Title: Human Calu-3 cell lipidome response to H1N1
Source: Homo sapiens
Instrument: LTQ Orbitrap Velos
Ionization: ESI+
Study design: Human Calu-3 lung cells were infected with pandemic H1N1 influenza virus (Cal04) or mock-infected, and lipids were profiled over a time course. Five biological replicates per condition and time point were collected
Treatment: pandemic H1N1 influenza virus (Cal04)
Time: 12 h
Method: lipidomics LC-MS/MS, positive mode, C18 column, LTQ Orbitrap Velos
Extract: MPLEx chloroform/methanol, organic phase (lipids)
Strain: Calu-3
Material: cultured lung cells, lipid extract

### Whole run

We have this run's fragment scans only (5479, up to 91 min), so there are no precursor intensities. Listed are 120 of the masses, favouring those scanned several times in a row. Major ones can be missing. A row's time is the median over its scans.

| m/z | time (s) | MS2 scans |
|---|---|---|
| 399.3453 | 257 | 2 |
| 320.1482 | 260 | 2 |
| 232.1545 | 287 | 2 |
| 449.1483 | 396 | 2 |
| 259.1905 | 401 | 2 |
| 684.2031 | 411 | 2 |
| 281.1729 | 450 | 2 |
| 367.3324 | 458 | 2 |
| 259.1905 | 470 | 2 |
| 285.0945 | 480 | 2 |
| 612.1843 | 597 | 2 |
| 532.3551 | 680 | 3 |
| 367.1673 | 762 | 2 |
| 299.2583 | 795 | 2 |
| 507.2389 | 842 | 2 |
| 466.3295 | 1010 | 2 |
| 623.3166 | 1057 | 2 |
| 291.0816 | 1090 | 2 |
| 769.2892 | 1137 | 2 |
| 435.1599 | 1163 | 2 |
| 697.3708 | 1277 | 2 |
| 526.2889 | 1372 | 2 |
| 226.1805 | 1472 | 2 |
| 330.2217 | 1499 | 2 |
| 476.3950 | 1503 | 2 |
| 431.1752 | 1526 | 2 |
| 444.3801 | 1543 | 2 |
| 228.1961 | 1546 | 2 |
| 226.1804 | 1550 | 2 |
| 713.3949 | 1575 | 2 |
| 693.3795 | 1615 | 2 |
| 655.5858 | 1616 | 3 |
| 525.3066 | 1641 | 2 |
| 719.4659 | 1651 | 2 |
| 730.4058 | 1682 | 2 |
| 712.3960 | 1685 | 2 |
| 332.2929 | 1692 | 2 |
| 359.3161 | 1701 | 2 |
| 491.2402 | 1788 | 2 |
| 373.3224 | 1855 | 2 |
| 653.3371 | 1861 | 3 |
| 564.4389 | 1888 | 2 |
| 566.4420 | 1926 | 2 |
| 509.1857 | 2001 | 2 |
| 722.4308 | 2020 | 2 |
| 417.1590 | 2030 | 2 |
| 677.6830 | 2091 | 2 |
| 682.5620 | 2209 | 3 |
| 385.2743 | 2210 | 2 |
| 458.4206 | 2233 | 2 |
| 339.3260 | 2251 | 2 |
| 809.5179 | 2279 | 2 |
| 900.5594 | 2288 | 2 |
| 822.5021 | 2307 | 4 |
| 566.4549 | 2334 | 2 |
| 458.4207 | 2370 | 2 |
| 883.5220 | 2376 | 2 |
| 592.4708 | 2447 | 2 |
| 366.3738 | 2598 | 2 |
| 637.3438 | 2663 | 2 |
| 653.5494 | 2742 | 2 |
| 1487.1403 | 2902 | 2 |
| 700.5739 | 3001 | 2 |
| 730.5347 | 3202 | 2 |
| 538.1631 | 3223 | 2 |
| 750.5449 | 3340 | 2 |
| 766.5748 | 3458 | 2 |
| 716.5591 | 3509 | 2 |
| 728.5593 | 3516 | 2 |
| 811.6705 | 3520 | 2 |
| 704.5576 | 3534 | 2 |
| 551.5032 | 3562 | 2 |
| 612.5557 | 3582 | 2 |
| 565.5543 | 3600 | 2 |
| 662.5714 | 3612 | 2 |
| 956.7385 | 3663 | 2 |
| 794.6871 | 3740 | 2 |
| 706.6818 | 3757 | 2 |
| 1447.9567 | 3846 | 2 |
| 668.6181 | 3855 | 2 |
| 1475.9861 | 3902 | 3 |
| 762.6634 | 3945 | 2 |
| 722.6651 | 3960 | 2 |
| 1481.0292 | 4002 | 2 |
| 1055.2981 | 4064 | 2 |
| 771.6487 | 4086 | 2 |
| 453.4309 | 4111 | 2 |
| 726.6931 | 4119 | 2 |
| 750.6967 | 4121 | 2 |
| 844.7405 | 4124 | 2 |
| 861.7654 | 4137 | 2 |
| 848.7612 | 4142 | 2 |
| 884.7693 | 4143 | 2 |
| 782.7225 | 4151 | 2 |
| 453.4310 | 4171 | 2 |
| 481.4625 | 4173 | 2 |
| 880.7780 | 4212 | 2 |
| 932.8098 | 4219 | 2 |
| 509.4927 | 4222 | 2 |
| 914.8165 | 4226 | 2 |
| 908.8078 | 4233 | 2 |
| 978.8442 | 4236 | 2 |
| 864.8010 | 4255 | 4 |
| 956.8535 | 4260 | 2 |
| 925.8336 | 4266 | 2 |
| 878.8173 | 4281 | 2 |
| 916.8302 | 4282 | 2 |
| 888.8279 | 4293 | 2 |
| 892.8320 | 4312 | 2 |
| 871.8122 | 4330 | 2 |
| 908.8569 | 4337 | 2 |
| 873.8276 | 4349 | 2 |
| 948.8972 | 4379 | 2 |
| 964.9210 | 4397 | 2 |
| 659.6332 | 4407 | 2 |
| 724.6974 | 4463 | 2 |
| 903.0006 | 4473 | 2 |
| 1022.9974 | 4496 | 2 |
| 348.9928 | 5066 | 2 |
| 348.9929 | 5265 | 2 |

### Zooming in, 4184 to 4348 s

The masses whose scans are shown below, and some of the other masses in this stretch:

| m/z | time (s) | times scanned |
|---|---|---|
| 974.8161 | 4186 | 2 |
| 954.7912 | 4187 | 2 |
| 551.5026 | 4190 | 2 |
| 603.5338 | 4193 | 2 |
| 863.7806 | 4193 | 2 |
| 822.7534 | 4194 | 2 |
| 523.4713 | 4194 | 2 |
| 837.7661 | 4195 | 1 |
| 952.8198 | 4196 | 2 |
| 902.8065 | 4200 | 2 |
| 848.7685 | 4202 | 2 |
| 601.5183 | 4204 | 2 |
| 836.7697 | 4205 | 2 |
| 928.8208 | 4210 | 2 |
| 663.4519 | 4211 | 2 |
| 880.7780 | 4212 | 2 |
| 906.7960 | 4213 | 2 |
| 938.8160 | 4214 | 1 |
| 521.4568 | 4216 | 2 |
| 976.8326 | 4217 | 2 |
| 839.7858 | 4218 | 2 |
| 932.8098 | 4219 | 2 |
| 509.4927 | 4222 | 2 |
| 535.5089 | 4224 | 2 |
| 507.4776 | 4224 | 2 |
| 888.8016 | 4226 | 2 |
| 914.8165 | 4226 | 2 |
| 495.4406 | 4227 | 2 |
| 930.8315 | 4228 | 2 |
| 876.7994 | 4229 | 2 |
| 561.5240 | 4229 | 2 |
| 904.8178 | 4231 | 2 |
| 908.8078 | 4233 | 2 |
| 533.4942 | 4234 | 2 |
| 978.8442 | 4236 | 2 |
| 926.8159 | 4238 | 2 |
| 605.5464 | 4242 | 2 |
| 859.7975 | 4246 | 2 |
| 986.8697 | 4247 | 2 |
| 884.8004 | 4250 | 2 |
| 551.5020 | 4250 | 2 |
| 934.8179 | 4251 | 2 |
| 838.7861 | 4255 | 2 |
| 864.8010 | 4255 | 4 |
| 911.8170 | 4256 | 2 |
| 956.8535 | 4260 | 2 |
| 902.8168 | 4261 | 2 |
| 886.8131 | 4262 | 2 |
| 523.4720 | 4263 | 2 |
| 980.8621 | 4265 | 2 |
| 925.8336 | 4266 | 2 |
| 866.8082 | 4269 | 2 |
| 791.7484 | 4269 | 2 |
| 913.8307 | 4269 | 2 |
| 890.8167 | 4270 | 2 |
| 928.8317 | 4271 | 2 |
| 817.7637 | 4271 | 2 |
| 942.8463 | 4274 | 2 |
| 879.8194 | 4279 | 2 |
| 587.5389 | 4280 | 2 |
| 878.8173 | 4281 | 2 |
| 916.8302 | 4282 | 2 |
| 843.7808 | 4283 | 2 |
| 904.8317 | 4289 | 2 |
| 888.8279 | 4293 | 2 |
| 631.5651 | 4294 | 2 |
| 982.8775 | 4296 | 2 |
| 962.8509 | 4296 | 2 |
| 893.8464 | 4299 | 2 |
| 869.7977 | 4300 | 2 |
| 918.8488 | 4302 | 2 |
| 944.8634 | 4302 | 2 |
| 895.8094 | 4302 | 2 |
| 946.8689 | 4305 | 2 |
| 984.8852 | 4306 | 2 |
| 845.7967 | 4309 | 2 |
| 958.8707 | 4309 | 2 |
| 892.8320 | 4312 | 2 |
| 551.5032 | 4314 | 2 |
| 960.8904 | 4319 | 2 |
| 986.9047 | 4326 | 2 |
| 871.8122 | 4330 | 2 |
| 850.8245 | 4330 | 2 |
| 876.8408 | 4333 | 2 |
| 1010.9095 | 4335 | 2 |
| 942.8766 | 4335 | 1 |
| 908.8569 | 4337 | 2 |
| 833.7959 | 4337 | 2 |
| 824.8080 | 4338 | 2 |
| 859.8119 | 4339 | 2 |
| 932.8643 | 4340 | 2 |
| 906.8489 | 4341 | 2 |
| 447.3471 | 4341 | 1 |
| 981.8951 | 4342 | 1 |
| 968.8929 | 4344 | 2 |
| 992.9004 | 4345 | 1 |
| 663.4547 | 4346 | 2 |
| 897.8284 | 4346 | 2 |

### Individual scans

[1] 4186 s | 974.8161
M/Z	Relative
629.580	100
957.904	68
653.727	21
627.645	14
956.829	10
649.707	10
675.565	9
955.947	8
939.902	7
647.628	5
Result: Best ion formula, uncertain: C63H108NO6+.

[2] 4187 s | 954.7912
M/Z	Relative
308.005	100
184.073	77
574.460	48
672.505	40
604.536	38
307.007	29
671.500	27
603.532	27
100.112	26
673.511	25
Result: Small ions: 100.112 C6H14N+.

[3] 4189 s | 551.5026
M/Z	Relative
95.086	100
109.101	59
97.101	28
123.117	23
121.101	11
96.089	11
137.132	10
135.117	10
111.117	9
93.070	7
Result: Tentative formulas, best first: C35H67O4+ 0.57. If C35H67O4+: assigned ions: 137.132 C10H17+, 135.117 C10H15+, 123.117 C9H15+, 121.101 C9H13+, 111.117 C8H15+, 109.101 C8H13+, 97.101 C7H13+, 95.086 C7H11+, 93.070 C7H9+. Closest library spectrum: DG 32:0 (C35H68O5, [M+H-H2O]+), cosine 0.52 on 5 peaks; too weak to name it. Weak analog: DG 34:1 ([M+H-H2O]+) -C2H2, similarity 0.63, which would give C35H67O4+.

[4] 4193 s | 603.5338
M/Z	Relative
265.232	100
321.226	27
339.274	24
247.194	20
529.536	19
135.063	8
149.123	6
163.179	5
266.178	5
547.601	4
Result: Best ion formula, uncertain: C39H71O4+.

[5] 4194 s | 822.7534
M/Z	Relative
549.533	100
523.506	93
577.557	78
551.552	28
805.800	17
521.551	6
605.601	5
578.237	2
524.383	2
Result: The ion is C51H100NO6+. Confidence 0.93. Likely class: Glycerolipids. This scan alone may not settle the call.
Peak formulas, by exact mass: 577.557 C38H73O3+; 523.506 C34H67O3+

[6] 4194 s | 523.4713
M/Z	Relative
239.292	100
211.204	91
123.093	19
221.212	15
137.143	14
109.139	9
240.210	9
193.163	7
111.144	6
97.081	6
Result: The ion is C33H63O4+. This scan alone may not settle the call.

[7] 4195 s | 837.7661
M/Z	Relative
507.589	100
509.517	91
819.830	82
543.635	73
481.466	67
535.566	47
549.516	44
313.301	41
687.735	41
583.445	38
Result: Best ion formula, uncertain: C51H101N2O6+. This ion alone may not settle the call.

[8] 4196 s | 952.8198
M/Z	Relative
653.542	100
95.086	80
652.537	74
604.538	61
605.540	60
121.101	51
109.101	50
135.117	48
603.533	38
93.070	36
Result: Best ion formula, uncertain: C61H108NO6+. The selected precursor is its M+2 isotope peak. Confidence 0.89.

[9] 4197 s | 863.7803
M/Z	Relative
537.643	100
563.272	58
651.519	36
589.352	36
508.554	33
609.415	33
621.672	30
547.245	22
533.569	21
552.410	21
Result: Best ion formula, uncertain: C53H103N2O6+. This ion alone may not settle the call.

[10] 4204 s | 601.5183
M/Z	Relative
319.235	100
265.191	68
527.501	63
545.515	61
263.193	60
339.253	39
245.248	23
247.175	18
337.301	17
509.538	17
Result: Best ion formula, uncertain: C39H69O4+. This scan alone may not settle the call.

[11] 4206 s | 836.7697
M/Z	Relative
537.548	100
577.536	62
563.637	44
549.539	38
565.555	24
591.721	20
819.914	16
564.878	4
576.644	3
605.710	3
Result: Best ion formula, uncertain: C52H102NO6+. Confidence 0.62.
Peak formulas, by exact mass: 565.555 C37H73O3+

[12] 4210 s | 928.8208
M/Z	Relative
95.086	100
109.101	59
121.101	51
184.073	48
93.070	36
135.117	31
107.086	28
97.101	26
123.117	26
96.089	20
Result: Small ions: 135.117 C10H15+, 123.117 C9H15+, 121.101 C9H13+, 109.101 C8H13+, 107.086 C8H11+, 97.101 C7H13+, 95.086 C7H11+, 93.070 C7H9+.

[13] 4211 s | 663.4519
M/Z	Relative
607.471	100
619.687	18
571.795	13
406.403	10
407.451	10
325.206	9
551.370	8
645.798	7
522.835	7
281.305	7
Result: The ion is C42H64O4P+. This scan alone may not settle the call.

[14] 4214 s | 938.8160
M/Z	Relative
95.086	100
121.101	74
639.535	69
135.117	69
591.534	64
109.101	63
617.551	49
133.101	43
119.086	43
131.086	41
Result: Level 3: TG 57:6 | C60H104O6 | [M+NH4]+.
Peak formulas, by exact mass: 639.535 C42H71O4+; 617.551 C40H73O4+; 591.534 C38H71O4+; 135.117 C10H15+; 133.101 C10H13+; 131.086 C10H11+; 121.101 C9H13+; 119.086 C9H11+; 109.101 C8H13+; 95.086 C7H11+

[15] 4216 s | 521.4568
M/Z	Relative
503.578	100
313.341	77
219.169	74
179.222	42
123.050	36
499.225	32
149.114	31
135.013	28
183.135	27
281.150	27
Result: The ion is C33H61O4+. This scan alone may not settle the call.

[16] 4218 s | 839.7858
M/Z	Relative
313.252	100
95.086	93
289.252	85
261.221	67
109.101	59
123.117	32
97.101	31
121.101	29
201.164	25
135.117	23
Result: Small ions: 135.117 C10H15+, 123.117 C9H15+, 121.101 C9H13+, 109.101 C8H13+, 97.101 C7H13+, 95.086 C7H11+.

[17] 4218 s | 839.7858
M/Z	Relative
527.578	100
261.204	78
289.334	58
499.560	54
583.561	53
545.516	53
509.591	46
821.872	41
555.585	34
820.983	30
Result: Best ion formula, uncertain: C51H103N2O6+. This ion alone may not settle the call.

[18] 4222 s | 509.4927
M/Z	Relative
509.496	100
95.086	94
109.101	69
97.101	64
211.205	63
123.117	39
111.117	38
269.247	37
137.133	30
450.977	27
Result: Best ion formula, uncertain: C33H65O3+. This scan alone may not settle the call. Confidence 0.79.
Peak formulas, by exact mass: 509.496 precursor; 269.247 C17H33O2+; 211.205 C14H27O+; 137.133 C10H17+; 123.117 C9H15+; 111.117 C8H15+; 109.101 C8H13+; 97.101 C7H13+; 95.086 C7H11+

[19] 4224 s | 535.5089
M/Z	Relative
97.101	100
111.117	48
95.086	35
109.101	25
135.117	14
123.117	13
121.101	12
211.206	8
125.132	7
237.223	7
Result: Best ion formula, uncertain: C35H67O3+. Confidence 0.58.
Peak formulas, by exact mass: 237.223 C16H29O+; 211.206 C14H27O+; 135.117 C10H15+; 125.132 C9H17+; 123.117 C9H15+; 121.101 C9H13+; 111.117 C8H15+; 109.101 C8H13+; 97.101 C7H13+; 95.086 C7H11+

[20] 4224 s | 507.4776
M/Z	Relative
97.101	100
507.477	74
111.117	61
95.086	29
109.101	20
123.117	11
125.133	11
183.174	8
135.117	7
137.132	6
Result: Tentative formulas, best first: C33H63O3+ 0.84. If C33H63O3+: fragment formulas: 183.174 C12H23O+, 137.132 C10H17+, 135.117 C10H15+, 125.133 C9H17+, 123.117 C9H15+, 111.117 C8H15+, 109.101 C8H13+, 97.101 C7H13+, 95.086 C7H11+.

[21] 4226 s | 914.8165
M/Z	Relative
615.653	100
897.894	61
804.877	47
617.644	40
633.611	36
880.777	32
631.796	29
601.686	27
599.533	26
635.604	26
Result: Best ion formula, uncertain: C58H108NO6+.

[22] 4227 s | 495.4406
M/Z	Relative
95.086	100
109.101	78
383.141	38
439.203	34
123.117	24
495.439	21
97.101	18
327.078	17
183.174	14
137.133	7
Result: Best ion formula, uncertain: C31H59O4+.
Peak formulas, by exact mass: 495.439 precursor; 183.174 C12H23O+; 137.133 C10H17+; 123.117 C9H15+; 109.101 C8H13+; 97.101 C7H13+; 95.086 C7H11+

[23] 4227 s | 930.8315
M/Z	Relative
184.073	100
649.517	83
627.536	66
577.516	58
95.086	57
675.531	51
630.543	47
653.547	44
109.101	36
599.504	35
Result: Small ions: 109.101 C8H13+, 95.086 C7H11+.

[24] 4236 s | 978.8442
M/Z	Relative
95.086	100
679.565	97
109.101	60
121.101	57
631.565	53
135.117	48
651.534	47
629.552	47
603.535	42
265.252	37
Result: [M+NH4]+ of TG 60:7, C63H108O6 (rule-based lipid annotation). Sum composition; the individual chains are not resolved.
Peak formulas, by exact mass: 679.565 C45H75O4+; 651.534 C43H71O4+; 631.565 C41H75O4+; 629.552 C41H73O4+; 603.535 C39H71O4+; 265.252 C18H33O+; 135.117 C10H15+; 121.101 C9H13+; 109.101 C8H13+; 95.086 C7H11+

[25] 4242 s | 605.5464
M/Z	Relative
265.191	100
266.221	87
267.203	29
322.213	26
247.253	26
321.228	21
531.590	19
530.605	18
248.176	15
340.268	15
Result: The ion is C39H73O4+. This scan alone may not settle the call.

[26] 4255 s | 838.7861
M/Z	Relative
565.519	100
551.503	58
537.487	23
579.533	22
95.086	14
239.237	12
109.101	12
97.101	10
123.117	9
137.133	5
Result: Lipid: TG 49:0 (C52H100O6, [M+NH4]+).
Peak formulas, by exact mass: 579.533 C37H71O4+; 565.519 C36H69O4+; 551.503 C35H67O4+; 537.487 C34H65O4+; 239.237 C16H31O+; 137.133 C10H17+; 123.117 C9H15+; 109.101 C8H13+; 97.101 C7H13+; 95.086 C7H11+

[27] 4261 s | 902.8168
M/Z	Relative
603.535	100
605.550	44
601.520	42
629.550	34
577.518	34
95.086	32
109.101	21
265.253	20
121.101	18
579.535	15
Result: triacylglycerol; TG 54:3; C57H104O6; [M+NH4]+.
Peak formulas, by exact mass: 629.550 C41H73O4+; 605.550 C39H73O4+; 603.535 C39H71O4+; 601.520 C39H69O4+; 579.535 C37H71O4+; 577.518 C37H69O4+; 265.253 C18H33O+; 121.101 C9H13+; 109.101 C8H13+; 95.086 C7H11+

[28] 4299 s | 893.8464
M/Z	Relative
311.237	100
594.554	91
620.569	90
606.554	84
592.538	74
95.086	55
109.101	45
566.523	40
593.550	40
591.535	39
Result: Small ions: 109.101 C8H13+, 95.086 C7H11+.

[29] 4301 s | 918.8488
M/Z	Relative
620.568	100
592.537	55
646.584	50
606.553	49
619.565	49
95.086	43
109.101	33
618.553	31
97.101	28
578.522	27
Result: Lipid: TG 55:2 (C58H108O6, [M+NH4]+).
Peak formulas, by exact mass: 619.565 C40H75O4+; 109.101 C8H13+; 97.101 C7H13+; 95.086 C7H11+

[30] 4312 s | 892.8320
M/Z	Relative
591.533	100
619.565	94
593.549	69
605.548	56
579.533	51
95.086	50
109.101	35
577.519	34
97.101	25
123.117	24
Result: Lipid: TG 53:1 (C56H106O6, [M+NH4]+).
Peak formulas, by exact mass: 619.565 C40H75O4+; 605.548 C39H73O4+; 593.549 C38H73O4+; 591.533 C38H71O4+; 579.533 C37H71O4+; 577.519 C37H69O4+; 123.117 C9H15+; 109.101 C8H13+; 97.101 C7H13+; 95.086 C7H11+

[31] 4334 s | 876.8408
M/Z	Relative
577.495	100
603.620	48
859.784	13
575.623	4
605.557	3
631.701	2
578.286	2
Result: Best ion formula, uncertain: C56H110NO5+. This scan alone may not settle the call. Some main peaks are unassigned, so the spectrum may be mixed.

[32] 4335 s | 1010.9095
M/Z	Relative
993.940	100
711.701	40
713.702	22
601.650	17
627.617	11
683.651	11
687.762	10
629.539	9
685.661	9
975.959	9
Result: Best ion formula, uncertain: C65H120NO6+. Confidence 0.76. Likely class: Glycerolipids.
Peak formulas, by exact mass: 713.702 C45H93O5+; 711.701 C49H91O2+; 683.651 C43H87O5+

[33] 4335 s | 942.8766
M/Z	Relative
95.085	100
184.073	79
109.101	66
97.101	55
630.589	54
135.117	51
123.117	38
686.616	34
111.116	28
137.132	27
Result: Small ions: 137.132 C10H17+, 135.117 C10H15+, 123.117 C9H15+, 111.116 C8H15+, 109.101 C8H13+, 97.101 C7H13+, 95.085 C7H11+.

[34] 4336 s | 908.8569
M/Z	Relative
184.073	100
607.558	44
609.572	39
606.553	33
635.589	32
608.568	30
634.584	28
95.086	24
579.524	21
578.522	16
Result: Small ions: 95.086 C7H11+.

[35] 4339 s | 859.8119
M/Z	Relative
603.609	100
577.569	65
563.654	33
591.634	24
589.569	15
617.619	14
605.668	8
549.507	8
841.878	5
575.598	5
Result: Best ion formula, uncertain: C56H107O5+.

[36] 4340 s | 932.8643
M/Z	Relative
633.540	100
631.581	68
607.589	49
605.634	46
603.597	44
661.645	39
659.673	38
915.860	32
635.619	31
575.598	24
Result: Best ion formula, uncertain: C59H114NO6+.

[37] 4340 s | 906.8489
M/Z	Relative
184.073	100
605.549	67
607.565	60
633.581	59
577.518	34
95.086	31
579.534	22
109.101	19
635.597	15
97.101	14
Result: Level 3: TG 54:1 | C57H108O6 | [M+NH4]+.
Peak formulas, by exact mass: 635.597 C41H79O4+; 633.581 C41H77O4+; 607.565 C39H75O4+; 605.549 C39H73O4+; 579.534 C37H71O4+; 577.518 C37H69O4+; 109.101 C8H13+; 97.101 C7H13+; 95.086 C7H11+

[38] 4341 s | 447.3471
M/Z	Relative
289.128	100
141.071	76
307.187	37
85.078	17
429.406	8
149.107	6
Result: Small ions: 149.107 C9H13N2+, 141.071 C11H9+.

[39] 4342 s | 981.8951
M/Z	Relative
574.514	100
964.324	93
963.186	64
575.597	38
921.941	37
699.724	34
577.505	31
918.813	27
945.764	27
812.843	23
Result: Best ion formula, uncertain: C63H117N2O5+. This ion alone may not settle the call.

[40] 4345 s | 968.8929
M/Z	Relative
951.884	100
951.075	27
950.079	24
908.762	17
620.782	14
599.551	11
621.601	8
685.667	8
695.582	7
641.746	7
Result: Best ion formula, uncertain: C63H116NO5+. The selected precursor is its M+2 isotope peak.

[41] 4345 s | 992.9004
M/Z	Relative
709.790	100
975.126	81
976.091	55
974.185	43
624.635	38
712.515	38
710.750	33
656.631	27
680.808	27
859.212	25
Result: Best ion formula, uncertain: C65H118NO5+. This scan alone may not settle the call.

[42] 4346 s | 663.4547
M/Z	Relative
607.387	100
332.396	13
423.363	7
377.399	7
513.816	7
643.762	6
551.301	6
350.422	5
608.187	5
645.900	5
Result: The ion is C42H64O4P+. This scan alone may not settle the call.

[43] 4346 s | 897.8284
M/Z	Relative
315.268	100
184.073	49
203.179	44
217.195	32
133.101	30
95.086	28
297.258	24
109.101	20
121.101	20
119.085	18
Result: Small ions: 133.101 C10H13+, 121.101 C9H13+, 119.085 C9H11+, 109.101 C8H13+, 95.086 C7H11+.

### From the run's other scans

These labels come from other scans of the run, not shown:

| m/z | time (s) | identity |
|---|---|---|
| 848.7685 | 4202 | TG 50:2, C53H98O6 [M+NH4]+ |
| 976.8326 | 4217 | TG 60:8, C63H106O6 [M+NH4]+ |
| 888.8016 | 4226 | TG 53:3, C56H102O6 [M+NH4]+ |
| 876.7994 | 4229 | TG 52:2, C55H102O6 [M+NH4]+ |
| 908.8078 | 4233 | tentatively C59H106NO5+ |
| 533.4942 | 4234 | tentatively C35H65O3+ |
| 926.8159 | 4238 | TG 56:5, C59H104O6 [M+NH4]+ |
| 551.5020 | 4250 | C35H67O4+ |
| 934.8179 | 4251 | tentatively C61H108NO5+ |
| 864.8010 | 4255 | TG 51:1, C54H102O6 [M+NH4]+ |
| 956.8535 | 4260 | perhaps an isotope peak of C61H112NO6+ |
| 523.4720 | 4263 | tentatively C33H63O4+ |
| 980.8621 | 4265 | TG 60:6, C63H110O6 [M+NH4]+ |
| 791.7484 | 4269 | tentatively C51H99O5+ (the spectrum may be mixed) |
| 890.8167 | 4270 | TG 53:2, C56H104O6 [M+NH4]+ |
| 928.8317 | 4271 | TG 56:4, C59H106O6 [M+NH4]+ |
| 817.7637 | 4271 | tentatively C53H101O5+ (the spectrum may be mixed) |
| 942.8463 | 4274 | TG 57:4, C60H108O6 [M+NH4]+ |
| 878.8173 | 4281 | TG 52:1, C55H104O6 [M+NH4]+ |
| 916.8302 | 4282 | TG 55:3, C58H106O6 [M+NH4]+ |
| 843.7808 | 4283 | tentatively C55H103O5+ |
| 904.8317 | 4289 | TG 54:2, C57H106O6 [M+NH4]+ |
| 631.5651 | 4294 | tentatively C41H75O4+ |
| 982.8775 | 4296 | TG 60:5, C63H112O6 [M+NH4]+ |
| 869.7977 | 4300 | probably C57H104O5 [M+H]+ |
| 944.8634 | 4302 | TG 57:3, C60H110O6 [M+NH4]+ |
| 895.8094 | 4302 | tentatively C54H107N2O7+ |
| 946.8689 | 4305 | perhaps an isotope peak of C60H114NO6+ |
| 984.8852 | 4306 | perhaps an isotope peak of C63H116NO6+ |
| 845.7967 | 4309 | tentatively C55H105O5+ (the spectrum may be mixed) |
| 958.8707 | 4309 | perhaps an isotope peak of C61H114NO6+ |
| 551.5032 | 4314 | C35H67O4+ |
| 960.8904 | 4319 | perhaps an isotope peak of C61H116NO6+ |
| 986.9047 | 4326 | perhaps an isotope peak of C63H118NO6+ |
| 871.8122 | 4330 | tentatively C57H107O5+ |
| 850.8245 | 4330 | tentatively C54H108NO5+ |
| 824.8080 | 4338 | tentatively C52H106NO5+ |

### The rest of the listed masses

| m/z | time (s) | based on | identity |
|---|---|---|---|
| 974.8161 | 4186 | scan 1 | tentatively C63H108NO6+ |
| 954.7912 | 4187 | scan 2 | not assigned |
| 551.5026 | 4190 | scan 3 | not assigned |
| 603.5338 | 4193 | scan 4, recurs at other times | tentatively C39H71O4+ (perhaps background, or a peak's tail) |
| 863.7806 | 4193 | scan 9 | tentatively C53H103N2O6+ |
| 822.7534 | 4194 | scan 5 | probably C51H100NO6+ |
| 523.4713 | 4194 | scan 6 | probably C33H63O4+ |
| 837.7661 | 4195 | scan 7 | tentatively C51H101N2O6+ |
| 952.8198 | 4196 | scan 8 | perhaps an isotope peak of C61H108NO6+ |
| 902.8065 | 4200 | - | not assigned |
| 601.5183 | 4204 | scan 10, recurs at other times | tentatively C39H69O4+ (perhaps background, or a peak's tail) |
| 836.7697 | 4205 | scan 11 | tentatively C52H102NO6+ |
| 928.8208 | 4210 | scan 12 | not assigned |
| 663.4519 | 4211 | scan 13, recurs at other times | probably C42H64O4P+ (perhaps background, or a peak's tail) |
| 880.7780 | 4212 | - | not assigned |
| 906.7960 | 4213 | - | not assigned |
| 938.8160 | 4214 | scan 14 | TG 57:6, C60H104O6 [M+NH4]+ |
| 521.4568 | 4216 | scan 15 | probably C33H61O4+ |
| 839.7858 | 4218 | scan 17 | tentatively C51H103N2O6+ |
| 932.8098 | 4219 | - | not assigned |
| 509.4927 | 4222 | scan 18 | tentatively C33H65O3+ |
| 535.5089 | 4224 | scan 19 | tentatively C35H67O3+ |
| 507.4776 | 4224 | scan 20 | not assigned |
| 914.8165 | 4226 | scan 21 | tentatively C58H108NO6+ |
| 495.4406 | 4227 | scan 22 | tentatively C31H59O4+ |
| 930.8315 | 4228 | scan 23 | not assigned |
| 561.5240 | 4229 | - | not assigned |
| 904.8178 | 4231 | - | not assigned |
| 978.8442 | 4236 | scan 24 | TG 60:7, C63H108O6 [M+NH4]+ |
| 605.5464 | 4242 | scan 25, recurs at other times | probably C39H73O4+ (perhaps background, or a peak's tail) |
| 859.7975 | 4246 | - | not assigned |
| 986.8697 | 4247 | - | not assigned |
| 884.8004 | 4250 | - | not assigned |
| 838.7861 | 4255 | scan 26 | TG 49:0, C52H100O6 [M+NH4]+ |
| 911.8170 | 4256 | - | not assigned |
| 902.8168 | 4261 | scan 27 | TG 54:3, C57H104O6 [M+NH4]+ |
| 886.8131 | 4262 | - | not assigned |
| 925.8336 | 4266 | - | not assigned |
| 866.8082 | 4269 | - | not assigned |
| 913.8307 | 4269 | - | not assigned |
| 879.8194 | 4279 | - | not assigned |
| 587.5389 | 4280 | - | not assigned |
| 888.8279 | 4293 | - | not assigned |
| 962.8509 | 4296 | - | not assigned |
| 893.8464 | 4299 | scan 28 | not assigned |
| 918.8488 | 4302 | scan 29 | TG 55:2, C58H108O6 [M+NH4]+ |
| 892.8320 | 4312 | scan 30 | TG 53:1, C56H106O6 [M+NH4]+ |
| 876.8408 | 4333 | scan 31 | tentatively C56H110NO5+ (the spectrum may be mixed) |
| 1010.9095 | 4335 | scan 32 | tentatively C65H120NO6+ |
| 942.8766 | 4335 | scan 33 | not assigned |
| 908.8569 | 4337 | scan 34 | not assigned |
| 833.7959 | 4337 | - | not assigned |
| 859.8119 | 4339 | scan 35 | tentatively C56H107O5+ |
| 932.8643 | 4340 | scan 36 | tentatively C59H114NO6+ |
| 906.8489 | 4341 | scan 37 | TG 54:1, C57H108O6 [M+NH4]+ |
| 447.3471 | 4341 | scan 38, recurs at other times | not assigned (perhaps background, or a peak's tail) |
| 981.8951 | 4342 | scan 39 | tentatively C63H117N2O5+ |
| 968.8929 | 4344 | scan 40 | perhaps an isotope peak of C63H116NO5+ |
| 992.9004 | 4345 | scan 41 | tentatively C65H118NO5+ |
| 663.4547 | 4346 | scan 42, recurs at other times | probably C42H64O4P+ (perhaps background, or a peak's tail) |
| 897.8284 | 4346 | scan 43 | not assigned |